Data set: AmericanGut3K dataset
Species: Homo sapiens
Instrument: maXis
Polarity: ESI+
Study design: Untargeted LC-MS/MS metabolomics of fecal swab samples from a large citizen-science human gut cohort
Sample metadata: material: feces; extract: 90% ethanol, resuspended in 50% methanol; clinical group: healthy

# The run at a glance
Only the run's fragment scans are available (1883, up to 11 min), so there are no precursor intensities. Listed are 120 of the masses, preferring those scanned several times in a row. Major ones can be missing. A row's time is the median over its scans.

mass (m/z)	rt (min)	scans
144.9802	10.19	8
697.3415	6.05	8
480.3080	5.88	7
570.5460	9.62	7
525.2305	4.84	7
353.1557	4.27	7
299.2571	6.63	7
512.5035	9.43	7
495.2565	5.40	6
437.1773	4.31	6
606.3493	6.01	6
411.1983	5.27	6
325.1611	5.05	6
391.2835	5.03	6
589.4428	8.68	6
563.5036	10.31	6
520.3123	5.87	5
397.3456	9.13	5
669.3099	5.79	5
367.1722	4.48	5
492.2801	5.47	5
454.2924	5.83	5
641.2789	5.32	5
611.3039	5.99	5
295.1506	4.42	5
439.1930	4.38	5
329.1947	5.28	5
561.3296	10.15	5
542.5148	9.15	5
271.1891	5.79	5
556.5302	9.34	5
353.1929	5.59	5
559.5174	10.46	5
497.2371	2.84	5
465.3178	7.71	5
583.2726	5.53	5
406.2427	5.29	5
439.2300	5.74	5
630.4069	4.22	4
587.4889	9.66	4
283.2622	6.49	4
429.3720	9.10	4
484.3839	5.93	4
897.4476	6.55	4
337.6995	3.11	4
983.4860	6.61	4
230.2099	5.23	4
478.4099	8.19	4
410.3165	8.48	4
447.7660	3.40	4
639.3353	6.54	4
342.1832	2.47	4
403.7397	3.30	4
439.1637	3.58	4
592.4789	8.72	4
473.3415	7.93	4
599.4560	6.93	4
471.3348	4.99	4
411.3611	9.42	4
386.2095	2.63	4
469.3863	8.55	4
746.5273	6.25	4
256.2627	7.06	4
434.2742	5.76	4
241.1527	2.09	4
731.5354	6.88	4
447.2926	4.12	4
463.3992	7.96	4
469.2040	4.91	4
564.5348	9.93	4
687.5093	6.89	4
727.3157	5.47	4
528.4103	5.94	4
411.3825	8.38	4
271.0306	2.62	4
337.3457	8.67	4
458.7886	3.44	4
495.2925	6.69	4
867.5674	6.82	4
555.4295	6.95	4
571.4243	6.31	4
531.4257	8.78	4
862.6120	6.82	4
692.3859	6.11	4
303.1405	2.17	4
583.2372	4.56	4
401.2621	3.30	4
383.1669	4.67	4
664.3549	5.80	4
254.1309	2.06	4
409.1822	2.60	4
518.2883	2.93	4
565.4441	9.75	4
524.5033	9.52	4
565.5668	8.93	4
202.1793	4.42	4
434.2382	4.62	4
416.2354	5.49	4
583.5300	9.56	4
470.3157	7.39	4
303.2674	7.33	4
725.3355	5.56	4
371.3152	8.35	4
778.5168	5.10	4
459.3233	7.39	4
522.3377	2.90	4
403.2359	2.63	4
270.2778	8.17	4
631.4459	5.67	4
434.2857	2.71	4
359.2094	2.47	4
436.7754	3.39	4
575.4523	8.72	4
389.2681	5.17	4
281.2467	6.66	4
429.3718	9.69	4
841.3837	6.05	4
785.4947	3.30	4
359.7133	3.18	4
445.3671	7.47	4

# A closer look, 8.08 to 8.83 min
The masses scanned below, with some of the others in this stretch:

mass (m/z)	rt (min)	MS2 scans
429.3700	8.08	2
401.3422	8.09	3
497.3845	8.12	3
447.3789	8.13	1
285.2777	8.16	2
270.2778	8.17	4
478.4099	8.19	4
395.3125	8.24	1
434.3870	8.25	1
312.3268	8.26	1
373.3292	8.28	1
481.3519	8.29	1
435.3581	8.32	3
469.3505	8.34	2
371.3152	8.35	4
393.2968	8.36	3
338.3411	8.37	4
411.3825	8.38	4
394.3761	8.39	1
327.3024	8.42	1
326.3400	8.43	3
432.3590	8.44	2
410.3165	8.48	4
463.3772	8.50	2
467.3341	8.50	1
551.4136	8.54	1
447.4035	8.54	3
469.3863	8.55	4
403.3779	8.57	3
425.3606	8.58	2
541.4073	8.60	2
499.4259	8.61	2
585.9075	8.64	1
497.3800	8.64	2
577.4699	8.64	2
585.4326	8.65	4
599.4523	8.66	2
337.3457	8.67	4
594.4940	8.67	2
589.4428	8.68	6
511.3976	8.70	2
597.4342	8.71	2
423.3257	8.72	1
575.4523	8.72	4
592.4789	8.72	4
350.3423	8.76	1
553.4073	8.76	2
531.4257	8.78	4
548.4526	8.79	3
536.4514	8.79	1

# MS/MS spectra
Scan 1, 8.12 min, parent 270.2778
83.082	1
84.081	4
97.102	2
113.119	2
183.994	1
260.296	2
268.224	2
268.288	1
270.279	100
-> Composition C17H36NO+; not identified further. A better scan would help confirm this.

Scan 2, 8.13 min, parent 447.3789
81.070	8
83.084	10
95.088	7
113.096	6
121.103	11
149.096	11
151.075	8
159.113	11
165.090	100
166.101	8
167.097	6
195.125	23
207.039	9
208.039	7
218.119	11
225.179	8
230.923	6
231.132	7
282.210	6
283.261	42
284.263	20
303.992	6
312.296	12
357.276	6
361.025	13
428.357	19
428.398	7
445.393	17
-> Small ions: 151.075 C9H11O2+, 149.096 C10H13O+, 113.096 C7H13O+, 83.084 C6H11+, 81.070 C6H9+.

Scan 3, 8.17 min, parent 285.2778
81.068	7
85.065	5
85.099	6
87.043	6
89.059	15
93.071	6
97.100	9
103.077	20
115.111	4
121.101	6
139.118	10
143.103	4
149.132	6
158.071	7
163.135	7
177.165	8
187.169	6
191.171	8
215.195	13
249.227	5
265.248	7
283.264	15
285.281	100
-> Small ions: 97.100 C7H13+, 89.059 C4H9O2+, 87.043 C4H7O2+. Commonly read as 89.059 (polyethylene glycol unit), though other structures fit.

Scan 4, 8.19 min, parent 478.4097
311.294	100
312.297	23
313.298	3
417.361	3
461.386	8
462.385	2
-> Composition C26H56NO6+; not identified further. Some main peaks are unassigned, so the spectrum may be mixed.

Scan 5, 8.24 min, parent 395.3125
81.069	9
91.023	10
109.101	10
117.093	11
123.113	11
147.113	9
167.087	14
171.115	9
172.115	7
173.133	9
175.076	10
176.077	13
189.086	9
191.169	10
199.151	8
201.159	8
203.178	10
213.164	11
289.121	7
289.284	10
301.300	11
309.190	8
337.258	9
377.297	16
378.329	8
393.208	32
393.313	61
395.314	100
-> Tentative composition C24H43O4+. A better scan would help confirm this.

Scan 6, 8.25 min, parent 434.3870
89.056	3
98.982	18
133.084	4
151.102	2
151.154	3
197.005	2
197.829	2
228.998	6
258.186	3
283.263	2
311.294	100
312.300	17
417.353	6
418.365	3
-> Tentative composition C24H52NO5+. A better scan would help confirm this. Some main peaks are unassigned, so the spectrum may be mixed.

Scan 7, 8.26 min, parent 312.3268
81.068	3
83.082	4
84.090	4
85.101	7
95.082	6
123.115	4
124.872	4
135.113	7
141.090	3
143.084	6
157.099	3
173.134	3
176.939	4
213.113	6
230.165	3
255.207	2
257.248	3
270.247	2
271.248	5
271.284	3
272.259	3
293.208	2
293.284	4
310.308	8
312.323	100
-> Composition C20H42NO+; not identified further. A better scan would help confirm this.

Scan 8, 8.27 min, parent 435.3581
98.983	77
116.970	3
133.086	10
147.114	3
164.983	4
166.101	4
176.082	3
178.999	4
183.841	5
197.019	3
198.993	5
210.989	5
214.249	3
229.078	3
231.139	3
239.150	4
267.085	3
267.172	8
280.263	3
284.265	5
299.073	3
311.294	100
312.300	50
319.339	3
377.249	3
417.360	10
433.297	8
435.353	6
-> Composition C24H52O4P+; not identified further.

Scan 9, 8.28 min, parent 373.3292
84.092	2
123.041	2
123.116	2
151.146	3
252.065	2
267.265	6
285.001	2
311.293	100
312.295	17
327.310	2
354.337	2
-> [M+H]+ of C22H44O4; probably 2-(2-hydroxyethoxy)ethyl octadecanoate, CCCCCCCCCCCCCCCCCC(=O)OCCOCCO or a near isomer. A better scan would help confirm this.
Fragment ions:
311.293 C20H39O2+ (loss of C2H6O2)

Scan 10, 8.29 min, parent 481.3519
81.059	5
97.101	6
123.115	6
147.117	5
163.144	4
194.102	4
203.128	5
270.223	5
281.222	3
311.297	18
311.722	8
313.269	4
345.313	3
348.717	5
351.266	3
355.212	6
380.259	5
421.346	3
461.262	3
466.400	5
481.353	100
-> Small ions: 123.115 C9H15+, 97.101 C7H13+.

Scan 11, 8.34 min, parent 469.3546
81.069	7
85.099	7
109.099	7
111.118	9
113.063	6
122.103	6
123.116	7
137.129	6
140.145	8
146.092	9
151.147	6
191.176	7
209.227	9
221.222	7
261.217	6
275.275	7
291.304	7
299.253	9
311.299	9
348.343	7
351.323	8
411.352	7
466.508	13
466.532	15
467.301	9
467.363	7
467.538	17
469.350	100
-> Small ions: 151.147 C11H19+, 123.116 C9H15+, 81.069 C6H9+.

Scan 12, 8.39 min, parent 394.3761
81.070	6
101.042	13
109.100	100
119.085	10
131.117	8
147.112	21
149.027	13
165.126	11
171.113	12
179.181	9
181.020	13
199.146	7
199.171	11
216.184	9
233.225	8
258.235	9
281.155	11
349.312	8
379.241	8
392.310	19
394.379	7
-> Tentative composition C26H49O2+. The selected precursor is its M+1 isotope peak.

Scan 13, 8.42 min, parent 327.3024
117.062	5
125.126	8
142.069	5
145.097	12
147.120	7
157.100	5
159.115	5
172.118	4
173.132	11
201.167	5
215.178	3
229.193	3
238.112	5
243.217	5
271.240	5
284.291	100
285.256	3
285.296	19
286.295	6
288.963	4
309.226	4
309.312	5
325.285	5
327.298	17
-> Small ions: 173.132 C13H17+. Ranked ion formulas (unconfirmed): C19H39N2O2+ 0.13.

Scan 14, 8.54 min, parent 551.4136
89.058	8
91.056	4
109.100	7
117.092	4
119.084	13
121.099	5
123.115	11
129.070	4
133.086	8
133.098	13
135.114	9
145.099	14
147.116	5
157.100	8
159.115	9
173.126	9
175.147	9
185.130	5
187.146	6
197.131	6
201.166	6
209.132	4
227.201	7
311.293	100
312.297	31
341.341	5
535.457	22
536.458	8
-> Small ions: 159.115 C12H15+, 157.100 C12H13+, 133.086 C6H13O3+, 109.100 C8H13+.

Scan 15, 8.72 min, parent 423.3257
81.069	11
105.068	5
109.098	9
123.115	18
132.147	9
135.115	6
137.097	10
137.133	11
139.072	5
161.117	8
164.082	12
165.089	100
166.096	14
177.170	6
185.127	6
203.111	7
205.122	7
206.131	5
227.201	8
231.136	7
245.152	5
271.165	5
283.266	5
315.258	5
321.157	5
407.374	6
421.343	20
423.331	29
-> Tentative composition C29H43O2+. Class: Prenol lipids.
Ranked candidates:
CC(C)=CCCC(C)=CC=CC(C)=CCCC1(C)CCc2c(C)c(O)c(C)c(C)c2O1 as [M+H]+, p=0.14
Vatiquinone, CC(C)=CCCC(C)=CCCC(C)=CCCC(C)(O)CCC1=C(C)C(=O)C(C)=C(C)C1=O as [M+H-H2O]+, p=0.04
not listed, p=0.82
Fragment ions:
81.069 C6H9+
105.068 C8H9+
123.115 C9H15+
135.115 C10H15+
164.082 C10H12O2+•
165.089 C10H13O2+
205.122 C13H17O2+
231.136 C15H19O2+
245.152 C16H21O2+

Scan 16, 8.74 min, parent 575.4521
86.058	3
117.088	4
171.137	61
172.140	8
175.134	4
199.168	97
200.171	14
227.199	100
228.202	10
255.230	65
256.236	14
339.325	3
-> Tentative composition C32H63O8+.
Ranked candidates for C32H62O8 [M+H]+:
CCCCCCCCCCCCCC(=O)OCCOCCOCCOCCOCCOC(=O)CCCCCCC (in silico), p=0.16
not listed, p=0.84
Fragment ions:
171.137 C10H19O2+
199.168 C12H23O2+
227.199 C14H27O2+
255.230 C16H31O2+

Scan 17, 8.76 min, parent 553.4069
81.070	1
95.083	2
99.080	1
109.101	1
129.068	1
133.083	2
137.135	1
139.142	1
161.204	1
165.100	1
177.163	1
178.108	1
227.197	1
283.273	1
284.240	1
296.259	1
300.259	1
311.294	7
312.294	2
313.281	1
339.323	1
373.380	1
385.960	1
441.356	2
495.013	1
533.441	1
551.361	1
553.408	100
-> Tentative composition C30H58NaO7+. This ion alone may not settle the call.
Fragment ions:
81.070 C6H9+
99.080 C6H11O+
109.101 C8H13+
129.068 C10H9+
177.163 C13H21+
311.294 C20H39O2+
339.323 C22H43O2+
441.356 C26H49O5+
553.408 precursor

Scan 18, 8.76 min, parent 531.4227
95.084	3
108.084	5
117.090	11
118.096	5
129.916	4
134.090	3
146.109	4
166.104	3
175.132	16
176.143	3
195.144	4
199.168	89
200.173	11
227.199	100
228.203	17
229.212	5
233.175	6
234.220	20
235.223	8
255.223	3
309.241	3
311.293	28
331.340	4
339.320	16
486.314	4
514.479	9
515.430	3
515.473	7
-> Composition C30H59O7+; not identified further. A better scan would help confirm this.
Fragment ions:
117.090 C6H13O2+
175.132 C9H19O3+
199.168 C12H23O2+
227.199 C14H27O2+
311.293 C20H39O2+

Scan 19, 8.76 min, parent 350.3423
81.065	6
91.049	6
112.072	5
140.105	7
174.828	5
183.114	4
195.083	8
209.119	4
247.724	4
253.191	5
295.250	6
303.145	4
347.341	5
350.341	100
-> Tentative composition C23H44NO+. A better scan would help confirm this.

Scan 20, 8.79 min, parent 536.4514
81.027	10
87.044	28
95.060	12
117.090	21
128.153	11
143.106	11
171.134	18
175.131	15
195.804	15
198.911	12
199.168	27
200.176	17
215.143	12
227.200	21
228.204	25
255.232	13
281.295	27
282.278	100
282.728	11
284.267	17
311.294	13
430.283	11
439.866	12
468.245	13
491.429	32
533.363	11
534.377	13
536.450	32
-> Tentative composition C29H62NO7+. A better scan would help confirm this.
Fragment ions:
87.044 C4H7O2+
117.090 C6H13O2+
143.106 C8H15O2+
175.131 C9H19O3+
199.168 C12H23O2+
227.200 C14H27O2+
255.232 C16H31O2+
282.278 C18H36NO+
491.429 C28H59O6+ (loss of CH3NO)
536.450 precursor

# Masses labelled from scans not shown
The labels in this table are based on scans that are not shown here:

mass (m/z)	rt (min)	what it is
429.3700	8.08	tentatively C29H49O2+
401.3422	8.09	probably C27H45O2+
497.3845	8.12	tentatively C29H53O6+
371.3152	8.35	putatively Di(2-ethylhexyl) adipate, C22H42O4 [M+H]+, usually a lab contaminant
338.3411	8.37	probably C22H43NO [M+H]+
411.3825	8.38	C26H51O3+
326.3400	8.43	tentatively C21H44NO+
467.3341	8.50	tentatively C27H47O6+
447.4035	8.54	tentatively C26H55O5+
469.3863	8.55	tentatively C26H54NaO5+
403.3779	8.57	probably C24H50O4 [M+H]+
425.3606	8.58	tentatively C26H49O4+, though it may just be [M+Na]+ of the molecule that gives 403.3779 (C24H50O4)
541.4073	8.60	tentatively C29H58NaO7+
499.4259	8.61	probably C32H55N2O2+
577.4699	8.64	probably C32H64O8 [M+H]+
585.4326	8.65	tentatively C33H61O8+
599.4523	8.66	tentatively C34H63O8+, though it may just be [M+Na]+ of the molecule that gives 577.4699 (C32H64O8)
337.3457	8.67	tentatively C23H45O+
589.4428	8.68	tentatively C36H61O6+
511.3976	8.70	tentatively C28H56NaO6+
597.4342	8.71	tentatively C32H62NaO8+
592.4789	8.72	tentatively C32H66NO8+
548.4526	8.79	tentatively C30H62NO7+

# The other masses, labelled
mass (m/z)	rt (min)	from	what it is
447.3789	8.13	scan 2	no label
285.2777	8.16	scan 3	no label
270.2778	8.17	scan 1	probably C17H36NO+
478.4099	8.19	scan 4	probably C26H56NO6+ (the spectrum may be mixed)
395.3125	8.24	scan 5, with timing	tentatively C24H43O4+, though it may just be [M+Na]+ of the molecule that gives 373.3292 (likely 2-(2-hydroxyethoxy)ethyl octadecanoate or an isomer), usually a lab contaminant
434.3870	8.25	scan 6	tentatively C24H52NO5+ (the spectrum may be mixed)
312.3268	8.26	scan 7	probably C20H42NO+
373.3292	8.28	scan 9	likely 2-(2-hydroxyethoxy)ethyl octadecanoate or an isomer, C22H44O4 [M+H]+, usually a lab contaminant
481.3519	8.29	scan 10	no label
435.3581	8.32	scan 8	probably C24H52O4P+
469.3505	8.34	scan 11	no label
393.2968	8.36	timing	probably [M+Na]+ of the molecule that gives 371.3152 (putatively Di(2-ethylhexyl) adipate), usually a lab contaminant
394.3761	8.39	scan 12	perhaps an isotope peak of C26H49O2+
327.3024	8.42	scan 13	no label
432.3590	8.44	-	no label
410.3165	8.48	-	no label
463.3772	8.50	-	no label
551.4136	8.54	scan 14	no label
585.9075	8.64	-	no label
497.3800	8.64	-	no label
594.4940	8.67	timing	probably [M+NH4]+ of the molecule that gives 577.4699 (C32H64O8)
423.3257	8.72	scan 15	tentatively C29H43O2+
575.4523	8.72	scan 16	tentatively C32H63O8+
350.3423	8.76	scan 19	tentatively C23H44NO+
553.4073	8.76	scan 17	tentatively C30H58NaO7+
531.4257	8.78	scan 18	probably C30H59O7+
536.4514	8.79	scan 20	tentatively C29H62NO7+

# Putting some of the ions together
- At 8.35 min, 2 masses probably come from one molecule, putatively Di(2-ethylhexyl) adipate (C22H42O4), usually a lab contaminant: 371.3152 [M+H]+ and 393.2968 [M+Na]+.
- At 8.64 min, 2 masses probably come from one molecule, C32H64O8: 577.4699 [M+H]+ and 594.4940 [M+NH4]+.